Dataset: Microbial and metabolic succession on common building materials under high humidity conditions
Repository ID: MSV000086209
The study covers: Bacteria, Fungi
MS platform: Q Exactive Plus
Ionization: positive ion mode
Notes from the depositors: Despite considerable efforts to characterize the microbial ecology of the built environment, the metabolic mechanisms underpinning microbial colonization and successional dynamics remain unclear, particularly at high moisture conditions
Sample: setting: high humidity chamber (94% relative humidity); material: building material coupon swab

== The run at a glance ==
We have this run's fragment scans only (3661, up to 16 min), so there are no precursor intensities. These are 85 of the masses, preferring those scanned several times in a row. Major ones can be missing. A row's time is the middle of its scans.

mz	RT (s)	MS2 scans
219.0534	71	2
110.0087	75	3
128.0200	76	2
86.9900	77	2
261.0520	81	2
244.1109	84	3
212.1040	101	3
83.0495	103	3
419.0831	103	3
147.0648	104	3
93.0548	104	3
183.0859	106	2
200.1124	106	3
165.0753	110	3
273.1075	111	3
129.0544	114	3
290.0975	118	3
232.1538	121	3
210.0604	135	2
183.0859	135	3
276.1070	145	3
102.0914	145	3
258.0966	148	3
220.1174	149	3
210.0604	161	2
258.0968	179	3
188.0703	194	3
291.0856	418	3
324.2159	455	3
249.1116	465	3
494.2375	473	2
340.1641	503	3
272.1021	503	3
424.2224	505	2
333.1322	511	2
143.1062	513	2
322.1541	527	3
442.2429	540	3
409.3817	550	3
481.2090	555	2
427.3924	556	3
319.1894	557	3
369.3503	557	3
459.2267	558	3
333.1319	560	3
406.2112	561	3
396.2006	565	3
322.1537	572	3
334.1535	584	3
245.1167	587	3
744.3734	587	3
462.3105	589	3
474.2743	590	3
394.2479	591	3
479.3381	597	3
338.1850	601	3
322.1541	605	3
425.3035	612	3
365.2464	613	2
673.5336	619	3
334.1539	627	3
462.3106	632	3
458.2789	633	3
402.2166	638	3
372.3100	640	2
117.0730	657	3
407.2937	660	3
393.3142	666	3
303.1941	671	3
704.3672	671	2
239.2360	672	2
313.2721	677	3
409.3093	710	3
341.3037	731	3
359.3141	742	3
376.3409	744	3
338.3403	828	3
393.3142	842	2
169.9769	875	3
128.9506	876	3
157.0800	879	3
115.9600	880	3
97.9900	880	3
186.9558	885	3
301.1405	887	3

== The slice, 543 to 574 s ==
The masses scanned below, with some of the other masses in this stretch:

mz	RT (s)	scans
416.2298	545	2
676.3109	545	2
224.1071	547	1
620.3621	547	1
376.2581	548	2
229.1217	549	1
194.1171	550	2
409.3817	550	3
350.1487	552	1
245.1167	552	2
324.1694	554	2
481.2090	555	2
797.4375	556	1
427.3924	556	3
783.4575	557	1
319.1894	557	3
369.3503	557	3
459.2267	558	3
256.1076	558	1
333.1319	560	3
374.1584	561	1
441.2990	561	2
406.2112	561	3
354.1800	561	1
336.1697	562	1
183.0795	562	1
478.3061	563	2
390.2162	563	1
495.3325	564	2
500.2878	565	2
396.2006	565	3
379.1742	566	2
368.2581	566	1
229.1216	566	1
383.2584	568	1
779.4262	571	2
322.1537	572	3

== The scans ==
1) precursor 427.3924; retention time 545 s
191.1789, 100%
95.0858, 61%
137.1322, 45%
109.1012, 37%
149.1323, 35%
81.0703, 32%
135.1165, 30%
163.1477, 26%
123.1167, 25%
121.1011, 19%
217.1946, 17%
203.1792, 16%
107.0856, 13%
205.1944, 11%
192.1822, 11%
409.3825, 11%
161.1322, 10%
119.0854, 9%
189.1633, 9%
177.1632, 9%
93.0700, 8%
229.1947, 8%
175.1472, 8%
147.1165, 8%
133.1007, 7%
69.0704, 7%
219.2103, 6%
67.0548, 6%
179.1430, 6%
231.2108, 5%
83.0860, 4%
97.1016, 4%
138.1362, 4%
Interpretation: Likely formula C30H50O ([M+H]+, ion C30H51O+). Confidence 0.94. Class: Prenol lipids.
Peak assignments: 409.3825: C30H49+ (loss of H2O); 231.2108: C17H27+ (loss of C13H24O); 229.1947: C17H25+ (loss of C13H26O); 219.2103: C16H27+; 217.1946: C16H25+; 205.1944: C15H25+; 203.1792: C15H23+; 191.1789: C14H23+; 189.1633: C14H21+; 179.1430: C12H19O+; 177.1632: C13H21+; 175.1472: C13H19+; 163.1477: C12H19+; 161.1322: C12H17+; 149.1323: C11H17+; 147.1165: C11H15+; 137.1322: C10H17+; 135.1165: C10H15+; 133.1007: C10H13+; 123.1167: C9H15+; 121.1011: C9H13+; 119.0854: C9H11+; 109.1012: C8H13+; 107.0856: C8H11+; 97.1016: C7H13+; 95.0858: C7H11+; 93.0700: C7H9+; 83.0860: C6H11+; 81.0703: C6H9+; 69.0704: C5H9+; 67.0548: C5H7+
Possible structures for C30H50O [M+H]+ (probability): Friedelin, CC1C(=O)CCC2C1(C)CCC1C2(C)CCC2(C)C3CC(C)(C)CCC3(C)CCC12C (0.48); Germanicol, CC1(C)C=C2C3CCC4C5(C)CCC(O)C(C)(C)C5CCC4(C)C3(C)CCC2(C)CC1 (0.08); CC1C(=O)CCC2C1(C)CCC1(C)C3(C)CCC4(C)CCC(C)(C)CC4C3CCC21C (0.05); CC1CC(C)(C)CC2C1CCC1(C)C3CCC4(C)C(C)C(=O)CCC4C3(C)CCC21C (0.03); something else (0.36)

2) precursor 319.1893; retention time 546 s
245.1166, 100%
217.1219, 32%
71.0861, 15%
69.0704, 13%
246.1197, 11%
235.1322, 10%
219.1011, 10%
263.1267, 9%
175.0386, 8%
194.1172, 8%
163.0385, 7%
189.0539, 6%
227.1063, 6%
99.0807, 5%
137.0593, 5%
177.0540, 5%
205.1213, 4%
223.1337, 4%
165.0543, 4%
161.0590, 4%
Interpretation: Likely formula C19H26O4 ([M+H]+, ion C19H27O4+). Confidence 0.76.
Peak assignments: 263.1267: C15H19O4+ (loss of C4H8); 245.1166: C15H17O3+ (loss of C4H10O); 235.1322: C14H19O3+ (loss of C5H8O); 223.1337: C13H19O3+ (loss of C6H8O); 219.1011: C13H15O3+ (loss of C6H12O); 217.1219: C14H17O2+ (loss of C5H10O2); 189.0539: C11H9O3+ (loss of C8H18O); 177.0540: C10H9O3+ (loss of C9H18O); 175.0386: C10H7O3+ (loss of C9H20O); 165.0543: C9H9O3+ (loss of C10H18O); 163.0385: C9H7O3+ (loss of C10H20O); 161.0590: C10H9O2+ (loss of C9H18O2); 137.0593: C8H9O2+ (loss of C11H18O2); 99.0807: C6H11O+; 71.0861: C5H11+; 69.0704: C5H9+

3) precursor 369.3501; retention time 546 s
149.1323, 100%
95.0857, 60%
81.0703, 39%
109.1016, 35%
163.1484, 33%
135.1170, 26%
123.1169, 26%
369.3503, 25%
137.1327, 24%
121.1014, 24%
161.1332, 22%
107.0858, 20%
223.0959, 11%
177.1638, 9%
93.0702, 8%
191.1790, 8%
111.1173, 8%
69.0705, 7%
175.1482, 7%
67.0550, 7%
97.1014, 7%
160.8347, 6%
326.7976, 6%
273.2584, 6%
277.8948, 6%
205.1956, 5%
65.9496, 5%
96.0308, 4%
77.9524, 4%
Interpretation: Ion formula C27H45+; adduct and structure open. Confidence 1.00. Class: Steroids and steroid derivatives.
Peak assignments: 369.3503: precursor; 273.2584: C20H33+ (loss of C7H12); 205.1956: C15H25+ (loss of C12H20); 191.1790: C14H23+ (loss of C13H22); 177.1638: C13H21+ (loss of C14H24); 175.1482: C13H19+ (loss of C14H26); 163.1484: C12H19+; 161.1332: C12H17+; 149.1323: C11H17+; 137.1327: C10H17+; 135.1170: C10H15+; 123.1169: C9H15+; 121.1014: C9H13+; 111.1173: C8H15+; 109.1016: C8H13+; 107.0858: C8H11+; 97.1014: C7H13+; 95.0857: C7H11+; 93.0702: C7H9+; 81.0703: C6H9+; 69.0705: C5H9+; 67.0550: C5H7+

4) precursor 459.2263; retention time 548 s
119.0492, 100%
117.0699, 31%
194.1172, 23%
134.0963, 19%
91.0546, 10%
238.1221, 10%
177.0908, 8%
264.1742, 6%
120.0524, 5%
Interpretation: Likely formula C28H30N2O4 ([M+H]+, ion C28H31N2O4+). Confidence 1.00. Class: Carboxylic acids and derivatives.
Peak assignments: 264.1742: C19H22N+ (loss of C9H9NO4); 238.1221: C16H16NO+; 194.1172: C11H16NO2+; 177.0908: C11H13O2+; 134.0963: C9H12N+; 119.0492: C8H7O+; 117.0699: C9H9+; 91.0546: C7H7+
Possible structures for C28H30N2O4 [M+H]+ (probability): CC(=O)OCC(Cc1ccccc1)NC(=O)C(Cc1ccccc1)NC(=O)c1ccc(C)cc1 (in silico) (0.17); something else (0.83)

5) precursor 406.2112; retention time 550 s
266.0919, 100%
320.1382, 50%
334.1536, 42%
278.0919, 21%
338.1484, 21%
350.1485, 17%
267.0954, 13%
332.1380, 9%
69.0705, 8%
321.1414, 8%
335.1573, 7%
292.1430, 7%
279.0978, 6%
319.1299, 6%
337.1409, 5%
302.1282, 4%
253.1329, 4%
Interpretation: Likely formula C24H27N3O3 ([M+H]+, ion C24H28N3O3+). Confidence 0.98. Class: Indoles and derivatives.
Peak assignments: 350.1485: C20H20N3O3+ (loss of C4H8); 338.1484: C19H20N3O3+ (loss of C5H8); 334.1536: C20H20N3O2+ (loss of C4H8O); 332.1380: C20H18N3O2+ (loss of C4H10O); 320.1382: C19H18N3O2+ (loss of C5H10O); 302.1282: C19H16N3O+ (loss of C5H12O2); 292.1430: C18H18N3O+ (loss of C6H10O2); 278.0919: C16H12N3O2+ (loss of C8H16O); 266.0919: C15H12N3O2+ (loss of C9H16O); 253.1329: C16H17N2O+ (loss of C8H11NO2); 69.0705: C5H9+
Possible structures for C24H27N3O3 [M+H]+ (probability): C=CC(C)(C)c1[nH]c2ccc(CC3OC3(C)C)cc2c1C=c1[nH]c(=O)c(=C)[nH]c1=O (0.08); C=CC(C)(C)c1[nH]c2ccc(CC(O)C(=C)C)cc2c1C=c1[nH]c(=O)c(=C)[nH]c1=O (in silico) (0.04); something else (0.88)

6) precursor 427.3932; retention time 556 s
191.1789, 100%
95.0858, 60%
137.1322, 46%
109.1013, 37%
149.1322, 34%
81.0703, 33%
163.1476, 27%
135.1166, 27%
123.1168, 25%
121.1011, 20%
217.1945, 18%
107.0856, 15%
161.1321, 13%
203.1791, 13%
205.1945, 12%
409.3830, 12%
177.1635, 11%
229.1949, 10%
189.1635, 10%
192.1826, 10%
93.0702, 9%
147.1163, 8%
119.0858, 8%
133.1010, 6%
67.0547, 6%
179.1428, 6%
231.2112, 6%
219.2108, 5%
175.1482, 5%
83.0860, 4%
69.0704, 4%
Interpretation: Likely formula C30H50O ([M+H]+, ion C30H51O+). Confidence 0.93. Class: Prenol lipids.
Peak assignments: 409.3830: C30H49+ (loss of H2O); 231.2112: C17H27+ (loss of C13H24O); 229.1949: C17H25+ (loss of C13H26O); 219.2108: C16H27+; 217.1945: C16H25+; 205.1945: C15H25+; 203.1791: C15H23+; 191.1789: C14H23+; 189.1635: C14H21+; 179.1428: C12H19O+; 177.1635: C13H21+; 175.1482: C13H19+; 163.1476: C12H19+; 161.1321: C12H17+; 149.1322: C11H17+; 147.1163: C11H15+; 137.1322: C10H17+; 135.1166: C10H15+; 133.1010: C10H13+; 123.1168: C9H15+; 121.1011: C9H13+; 119.0858: C9H11+; 109.1013: C8H13+; 107.0856: C8H11+; 95.0858: C7H11+; 93.0702: C7H9+; 83.0860: C6H11+; 81.0703: C6H9+; 69.0704: C5H9+; 67.0547: C5H7+
Possible structures for C30H50O [M+H]+ (probability): Friedelin, CC1C(=O)CCC2C1(C)CCC1C2(C)CCC2(C)C3CC(C)(C)CCC3(C)CCC12C (0.48); Germanicol, CC1(C)C=C2C3CCC4C5(C)CCC(O)C(C)(C)C5CCC4(C)C3(C)CCC2(C)CC1 (0.08); CC1C(=O)CCC2C1(C)CCC1(C)C3(C)CCC4(C)CCC(C)(C)CC4C3CCC21C (0.05); CC1CC(C)(C)CC2C1CCC1(C)C3CCC4(C)C(C)C(=O)CCC4C3(C)CCC21C (0.03); something else (0.36)

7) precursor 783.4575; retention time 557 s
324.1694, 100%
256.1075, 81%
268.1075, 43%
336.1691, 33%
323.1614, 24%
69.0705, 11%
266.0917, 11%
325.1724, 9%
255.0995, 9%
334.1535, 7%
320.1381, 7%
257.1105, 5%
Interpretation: Ion formula C48H59N6O4+; adduct and structure open. Confidence 0.98.
Peak assignments: 323.1614: C17H19N6O+; 268.1075: C15H14N3O2+; 266.0917: C15H12N3O2+; 256.1075: C14H14N3O2+; 255.0995: C12H11N6O+; 69.0705: C5H9+
Possible structures for C24H29N3O2 [2M+H]+ (probability): Neoechinulin D, C=CC(C)(C)c1[nH]c2cc(CC=C(C)C)ccc2c1C=C1N=C(O)C(C)N=C1O (0.18); isoechinulin A, C=CC(C)(C)c1[nH]c2ccc(CC=C(C)C)cc2c1C=C1NC(=O)C(C)NC1=O (0.14); variecolorin G, C=CC(C)(C)c1[nH]c2c(CC=C(C)C)cccc2c1C=C1N=C(O)C(C)N=C1O (0.03); something else (0.65)

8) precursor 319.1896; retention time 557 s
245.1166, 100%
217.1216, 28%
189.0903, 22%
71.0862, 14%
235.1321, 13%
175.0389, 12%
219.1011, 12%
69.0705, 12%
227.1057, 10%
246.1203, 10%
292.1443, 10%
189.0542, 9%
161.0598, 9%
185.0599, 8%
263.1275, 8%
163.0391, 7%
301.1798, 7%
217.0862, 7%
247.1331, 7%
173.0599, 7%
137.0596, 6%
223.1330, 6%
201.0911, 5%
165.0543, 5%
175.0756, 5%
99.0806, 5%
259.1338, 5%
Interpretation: Likely formula C19H26O4 ([M+H]+, ion C19H27O4+). Confidence 0.74.
Peak assignments: 301.1798: C19H25O3+ (loss of H2O); 263.1275: C15H19O4+ (loss of C4H8); 259.1338: C16H19O3+ (loss of C3H8O); 247.1331: C15H19O3+ (loss of C4H8O); 245.1166: C15H17O3+ (loss of C4H10O); 235.1321: C14H19O3+ (loss of C5H8O); 223.1330: C13H19O3+ (loss of C6H8O); 219.1011: C13H15O3+ (loss of C6H12O); 217.1216: C14H17O2+ (loss of C5H10O2); 217.0862: C13H13O3+ (loss of C6H14O); 201.0911: C13H13O2+ (loss of C6H14O2); 189.0903: C12H13O2+ (loss of C7H14O2); 189.0542: C11H9O3+ (loss of C8H18O); 175.0756: C11H11O2+ (loss of C8H16O2); 175.0389: C10H7O3+ (loss of C9H20O); 173.0599: C11H9O2+ (loss of C8H18O2); 165.0543: C9H9O3+ (loss of C10H18O); 163.0391: C9H7O3+ (loss of C10H20O); 161.0598: C10H9O2+ (loss of C9H18O2); 137.0596: C8H9O2+ (loss of C11H18O2); 99.0806: C6H11O+; 71.0862: C5H11+; 69.0705: C5H9+

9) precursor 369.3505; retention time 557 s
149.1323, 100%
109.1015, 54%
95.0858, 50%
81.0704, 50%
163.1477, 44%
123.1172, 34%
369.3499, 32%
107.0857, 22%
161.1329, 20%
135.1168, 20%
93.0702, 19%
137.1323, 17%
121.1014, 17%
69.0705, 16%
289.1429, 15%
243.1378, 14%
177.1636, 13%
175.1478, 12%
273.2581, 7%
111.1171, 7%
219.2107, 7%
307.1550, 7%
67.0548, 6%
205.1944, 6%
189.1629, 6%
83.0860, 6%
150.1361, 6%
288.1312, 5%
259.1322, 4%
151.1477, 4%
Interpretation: Ion formula C27H45+; adduct and structure open. Confidence 1.00. Class: Steroids and steroid derivatives.
Peak assignments: 369.3499: precursor; 273.2581: C20H33+ (loss of C7H12); 219.2107: C16H27+ (loss of C11H18); 205.1944: C15H25+ (loss of C12H20); 189.1629: C14H21+ (loss of C13H24); 177.1636: C13H21+ (loss of C14H24); 175.1478: C13H19+ (loss of C14H26); 163.1477: C12H19+; 161.1329: C12H17+; 151.1477: C11H19+; 149.1323: C11H17+; 137.1323: C10H17+; 135.1168: C10H15+; 123.1172: C9H15+; 121.1014: C9H13+; 111.1171: C8H15+; 109.1015: C8H13+; 107.0857: C8H11+; 95.0858: C7H11+; 93.0702: C7H9+; 83.0860: C6H11+; 81.0704: C6H9+; 69.0705: C5H9+; 67.0548: C5H7+

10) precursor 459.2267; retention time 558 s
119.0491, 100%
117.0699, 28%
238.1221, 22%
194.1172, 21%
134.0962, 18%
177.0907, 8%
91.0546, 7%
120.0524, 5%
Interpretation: Ion formula C28H31N2O4+; adduct and structure open. Confidence 1.00. Class: Carboxylic acids and derivatives.
Peak assignments: 238.1221: C16H16NO+; 194.1172: C11H16NO2+; 177.0907: C11H13O2+; 134.0962: C9H12N+; 119.0491: C8H7O+; 117.0699: C9H9+; 91.0546: C7H7+

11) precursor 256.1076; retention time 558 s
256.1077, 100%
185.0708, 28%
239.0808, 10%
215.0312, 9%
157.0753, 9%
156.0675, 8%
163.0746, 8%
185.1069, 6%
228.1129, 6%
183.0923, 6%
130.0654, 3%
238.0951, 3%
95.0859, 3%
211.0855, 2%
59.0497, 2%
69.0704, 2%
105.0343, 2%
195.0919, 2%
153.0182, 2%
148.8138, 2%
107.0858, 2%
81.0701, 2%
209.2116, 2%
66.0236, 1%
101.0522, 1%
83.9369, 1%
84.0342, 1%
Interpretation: Ion formula C14H14N3O2+; adduct and structure open. Confidence 1.00.
Peak assignments: 256.1077: precursor; 239.0808: C14H11N2O2+ (loss of NH3); 228.1129: C13H14N3O+ (loss of CO); 195.0919: C13H11N2+ (loss of CH3NO2); 185.1069: C12H13N2+ (loss of C2HNO2); 185.0708: C11H9N2O+ (loss of C3H5NO); 183.0923: C12H11N2+ (loss of C2H3NO2); 163.0746: C10H11O2+ (loss of C4H3N3); 157.0753: C10H9N2+ (loss of C4H5NO2); 156.0675: C10H8N2+•; 130.0654: C9H8N+ (loss of C5H6N2O2); 107.0858: C8H11+ (loss of C6H3N3O2); 105.0343: C7H5O+ (loss of C7H9N3O); 81.0701: C6H9+ (loss of C8H5N3O2); 69.0704: C5H9+ (loss of C9H5N3O2); 59.0497: C3H7O+ (loss of C11H7N3O)

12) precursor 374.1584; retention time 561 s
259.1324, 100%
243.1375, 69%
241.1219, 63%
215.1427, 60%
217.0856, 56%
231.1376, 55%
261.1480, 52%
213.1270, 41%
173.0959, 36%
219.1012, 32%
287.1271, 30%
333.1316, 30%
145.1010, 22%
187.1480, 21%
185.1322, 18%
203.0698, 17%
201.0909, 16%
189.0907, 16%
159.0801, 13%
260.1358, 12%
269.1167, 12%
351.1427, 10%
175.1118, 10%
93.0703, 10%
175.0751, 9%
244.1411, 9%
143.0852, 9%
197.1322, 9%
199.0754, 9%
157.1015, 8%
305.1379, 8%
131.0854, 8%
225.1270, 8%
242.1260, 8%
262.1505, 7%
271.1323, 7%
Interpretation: Best ion formula, uncertain: C20H24NO6+. Confidence 0.86.
Peak assignments: 333.1316: C18H21O6+ (loss of C2H3N); 305.1379: C17H21O5+ (loss of C3H3NO); 287.1271: C17H19O4+ (loss of C3H5NO2); 271.1323: C17H19O3+ (loss of C3H5NO3); 269.1167: C17H17O3+ (loss of C3H7NO3); 261.1480: C16H21O3+ (loss of C4H3NO3); 259.1324: C16H19O3+ (loss of C4H5NO3); 243.1375: C16H19O2+ (loss of C4H5NO4); 241.1219: C16H17O2+ (loss of C4H7NO4); 231.1376: C15H19O2+ (loss of C5H5NO4); 225.1270: C16H17O+ (loss of C4H7NO5); 219.1012: C13H15O3+ (loss of C7H9NO3); 217.0856: C13H13O3+ (loss of C7H11NO3); 215.1427: C15H19O+ (loss of C5H5NO5); 213.1270: C15H17O+ (loss of C5H7NO5); 203.0698: C12H11O3+ (loss of C8H13NO3); 201.0909: C13H13O2+ (loss of C7H11NO4); 199.0754: C13H11O2+ (loss of C7H13NO4); 197.1322: C15H17+ (loss of C5H7NO6); 189.0907: C12H13O2+ (loss of C8H11NO4); 187.1480: C14H19+ (loss of C6H5NO6); 185.1322: C14H17+ (loss of C6H7NO6); 175.1118: C12H15O+ (loss of C8H9NO5); 175.0751: C11H11O2+ (loss of C9H13NO4); 173.0959: C12H13O+; 159.0801: C11H11O+; 157.1015: C12H13+; 145.1010: C11H13+; 143.0852: C11H11+; 131.0854: C10H11+; 93.0703: C7H9+

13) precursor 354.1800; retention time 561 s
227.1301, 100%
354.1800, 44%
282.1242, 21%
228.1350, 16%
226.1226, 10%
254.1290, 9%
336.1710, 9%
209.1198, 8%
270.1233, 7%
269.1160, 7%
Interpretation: Best ion formula, uncertain: C20H24N3O3+. Confidence 0.51.
Peak assignments: 354.1800: precursor; 336.1710: C20H22N3O2+ (loss of H2O); 282.1242: C16H16N3O2+ (loss of C4H8O); 270.1233: C15H16N3O2+ (loss of C5H8O); 254.1290: C15H16N3O+ (loss of C5H8O2); 227.1301: C15H17NO+•; 226.1226: C15H16NO+ (loss of C5H8N2O2)

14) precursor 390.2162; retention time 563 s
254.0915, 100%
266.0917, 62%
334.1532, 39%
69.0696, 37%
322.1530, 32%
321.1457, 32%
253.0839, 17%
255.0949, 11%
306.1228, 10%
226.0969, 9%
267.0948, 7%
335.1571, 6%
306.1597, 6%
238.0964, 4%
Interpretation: Likely formula C24H27N3O2 ([M+H]+, ion C24H28N3O2+). Confidence 1.00. Class: Indoles and derivatives.
Peak assignments: 321.1457: C19H19N3O2+•; 306.1597: C19H20N3O+ (loss of C5H8O); 306.1228: C18H16N3O2+ (loss of C6H12); 266.0917: C15H12N3O2+ (loss of C9H16); 254.0915: C14H12N3O2+ (loss of C10H16); 253.0839: C14H11N3O2+•; 238.0964: C14H12N3O+ (loss of C10H16O); 226.0969: C13H12N3O+ (loss of C11H16O); 69.0696: C5H9+
Possible structures for C24H27N3O2 [M+H]+ (probability): C=CC(C)(C)c1[nH]c2c(CC=C(C)C)cccc2c1C=c1nc(O)c(=C)[nH]c1=O (0.12); C=CC(C)(C)c1[nH]c2cc(CC=C(C)C)ccc2c1C=c1nc(O)c(=C)nc1O (0.10); C=CC(C)(C)c1[nH]c2ccc(CC=C(C)C)cc2c1C=c1nc(O)c(=C)[nH]c1=O (0.07); something else (0.71)

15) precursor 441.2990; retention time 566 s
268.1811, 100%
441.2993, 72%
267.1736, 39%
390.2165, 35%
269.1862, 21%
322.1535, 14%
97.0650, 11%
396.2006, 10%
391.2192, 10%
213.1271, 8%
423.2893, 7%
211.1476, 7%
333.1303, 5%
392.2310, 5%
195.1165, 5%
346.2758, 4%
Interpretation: Ion formula C28H41O4+; adduct and structure open. Confidence 0.94.
Peak assignments: 441.2993: precursor; 423.2893: C28H39O3+ (loss of H2O); 268.1811: C19H24O+•; 267.1736: C19H23O+ (loss of C9H18O3); 213.1271: C15H17O+; 211.1476: C16H19+; 195.1165: C15H15+; 97.0650: C6H9O+

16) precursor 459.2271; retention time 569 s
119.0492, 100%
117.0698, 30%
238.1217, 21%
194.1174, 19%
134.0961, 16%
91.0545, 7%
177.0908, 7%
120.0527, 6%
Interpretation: Likely formula C28H30N2O4 ([M+H]+, ion C28H31N2O4+). Confidence 0.99. Class: Carboxylic acids and derivatives.
Peak assignments: 238.1217: C16H16NO+; 194.1174: C11H16NO2+; 177.0908: C11H13O2+; 134.0961: C9H12N+; 119.0492: C8H7O+; 117.0698: C9H9+; 91.0545: C7H7+
Possible structures for C28H30N2O4 [M+H]+ (probability): CC(=O)OCC(Cc1ccccc1)NC(=O)C(Cc1ccccc1)NC(=O)c1ccc(C)cc1 (in silico) (0.17); something else (0.83)

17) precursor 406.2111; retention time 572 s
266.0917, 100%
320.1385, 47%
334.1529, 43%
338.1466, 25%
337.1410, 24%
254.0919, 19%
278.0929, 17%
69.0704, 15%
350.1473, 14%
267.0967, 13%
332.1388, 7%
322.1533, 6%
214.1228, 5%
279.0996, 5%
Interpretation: Likely formula C24H27N3O3 ([M+H]+, ion C24H28N3O3+). Confidence 0.97. Class: Indoles and derivatives.
Peak assignments: 337.1410: C19H19N3O3+•; 332.1388: C20H18N3O2+ (loss of C4H10O); 320.1385: C19H18N3O2+ (loss of C5H10O); 278.0929: C16H12N3O2+ (loss of C8H16O); 266.0917: C15H12N3O2+ (loss of C9H16O); 254.0919: C14H12N3O2+ (loss of C10H16O); 214.1228: C14H16NO+ (loss of C10H12N2O2); 69.0704: C5H9+
Possible structures for C24H27N3O3 [M+H]+ (probability): C=CC(C)(C)c1[nH]c2ccc(CC3OC3(C)C)cc2c1C=c1[nH]c(=O)c(=C)[nH]c1=O (0.08); C=CC(C)(C)c1[nH]c2ccc(CC(O)C(=C)C)cc2c1C=c1[nH]c(=O)c(=C)[nH]c1=O (in silico) (0.04); something else (0.88)

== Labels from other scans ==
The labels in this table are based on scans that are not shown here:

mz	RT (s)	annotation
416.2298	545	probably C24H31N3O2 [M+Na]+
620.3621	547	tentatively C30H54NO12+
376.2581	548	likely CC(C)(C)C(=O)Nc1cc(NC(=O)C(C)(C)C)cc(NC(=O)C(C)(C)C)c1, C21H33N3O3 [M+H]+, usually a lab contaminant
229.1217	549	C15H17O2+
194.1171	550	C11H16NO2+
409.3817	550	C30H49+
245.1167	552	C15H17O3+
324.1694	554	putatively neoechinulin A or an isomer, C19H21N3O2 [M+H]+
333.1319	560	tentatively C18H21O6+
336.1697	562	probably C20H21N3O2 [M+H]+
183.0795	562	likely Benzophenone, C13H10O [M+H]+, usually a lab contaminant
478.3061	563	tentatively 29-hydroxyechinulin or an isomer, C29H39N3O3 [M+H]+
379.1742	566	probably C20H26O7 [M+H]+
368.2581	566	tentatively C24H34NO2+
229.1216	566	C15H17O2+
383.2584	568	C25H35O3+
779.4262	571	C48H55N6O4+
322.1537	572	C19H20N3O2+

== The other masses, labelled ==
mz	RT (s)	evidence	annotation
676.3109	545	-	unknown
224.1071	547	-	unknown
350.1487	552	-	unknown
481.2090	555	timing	probably [M+Na]+ of the molecule that gives 459.2267 (C28H30N2O4)
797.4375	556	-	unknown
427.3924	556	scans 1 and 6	probably C30H50O [M+H]+
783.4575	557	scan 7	C48H59N6O4+
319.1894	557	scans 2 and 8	probably C19H26O4 [M+H]+
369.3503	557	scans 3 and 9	C27H45+
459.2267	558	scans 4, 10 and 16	probably C28H30N2O4 [M+H]+
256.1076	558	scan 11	C14H14N3O2+
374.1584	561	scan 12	tentatively C20H24NO6+
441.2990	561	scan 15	C28H41O4+
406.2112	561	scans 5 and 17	probably C24H27N3O3 [M+H]+
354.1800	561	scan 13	tentatively C20H24N3O3+
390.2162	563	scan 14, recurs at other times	probably C24H27N3O2 [M+H]+ (perhaps background, or a peak's tail)
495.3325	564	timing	probably [M+NH4]+ of the molecule that gives 478.3061 (tentatively 29-hydroxyechinulin or an isomer)
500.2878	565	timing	probably [M+Na]+ of the molecule that gives 478.3061 (tentatively 29-hydroxyechinulin or an isomer)
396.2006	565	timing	probably [M+NH4]+ of the molecule that gives 379.1742 (C20H26O7)

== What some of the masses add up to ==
- At 558 s, 2 masses probably come from one molecule, C28H30N2O4: 459.2267 [M+H]+ and 481.2090 [M+Na]+.
- At 563 s, 3 masses probably come from one molecule, tentatively 29-hydroxyechinulin or an isomer (C29H39N3O3): 478.3061 [M+H]+, 500.2878 [M+Na]+ and 495.3325 [M+NH4]+.
- At 566 s, 2 masses probably come from one molecule, C20H26O7: 379.1742 [M+H]+ and 396.2006 [M+NH4]+.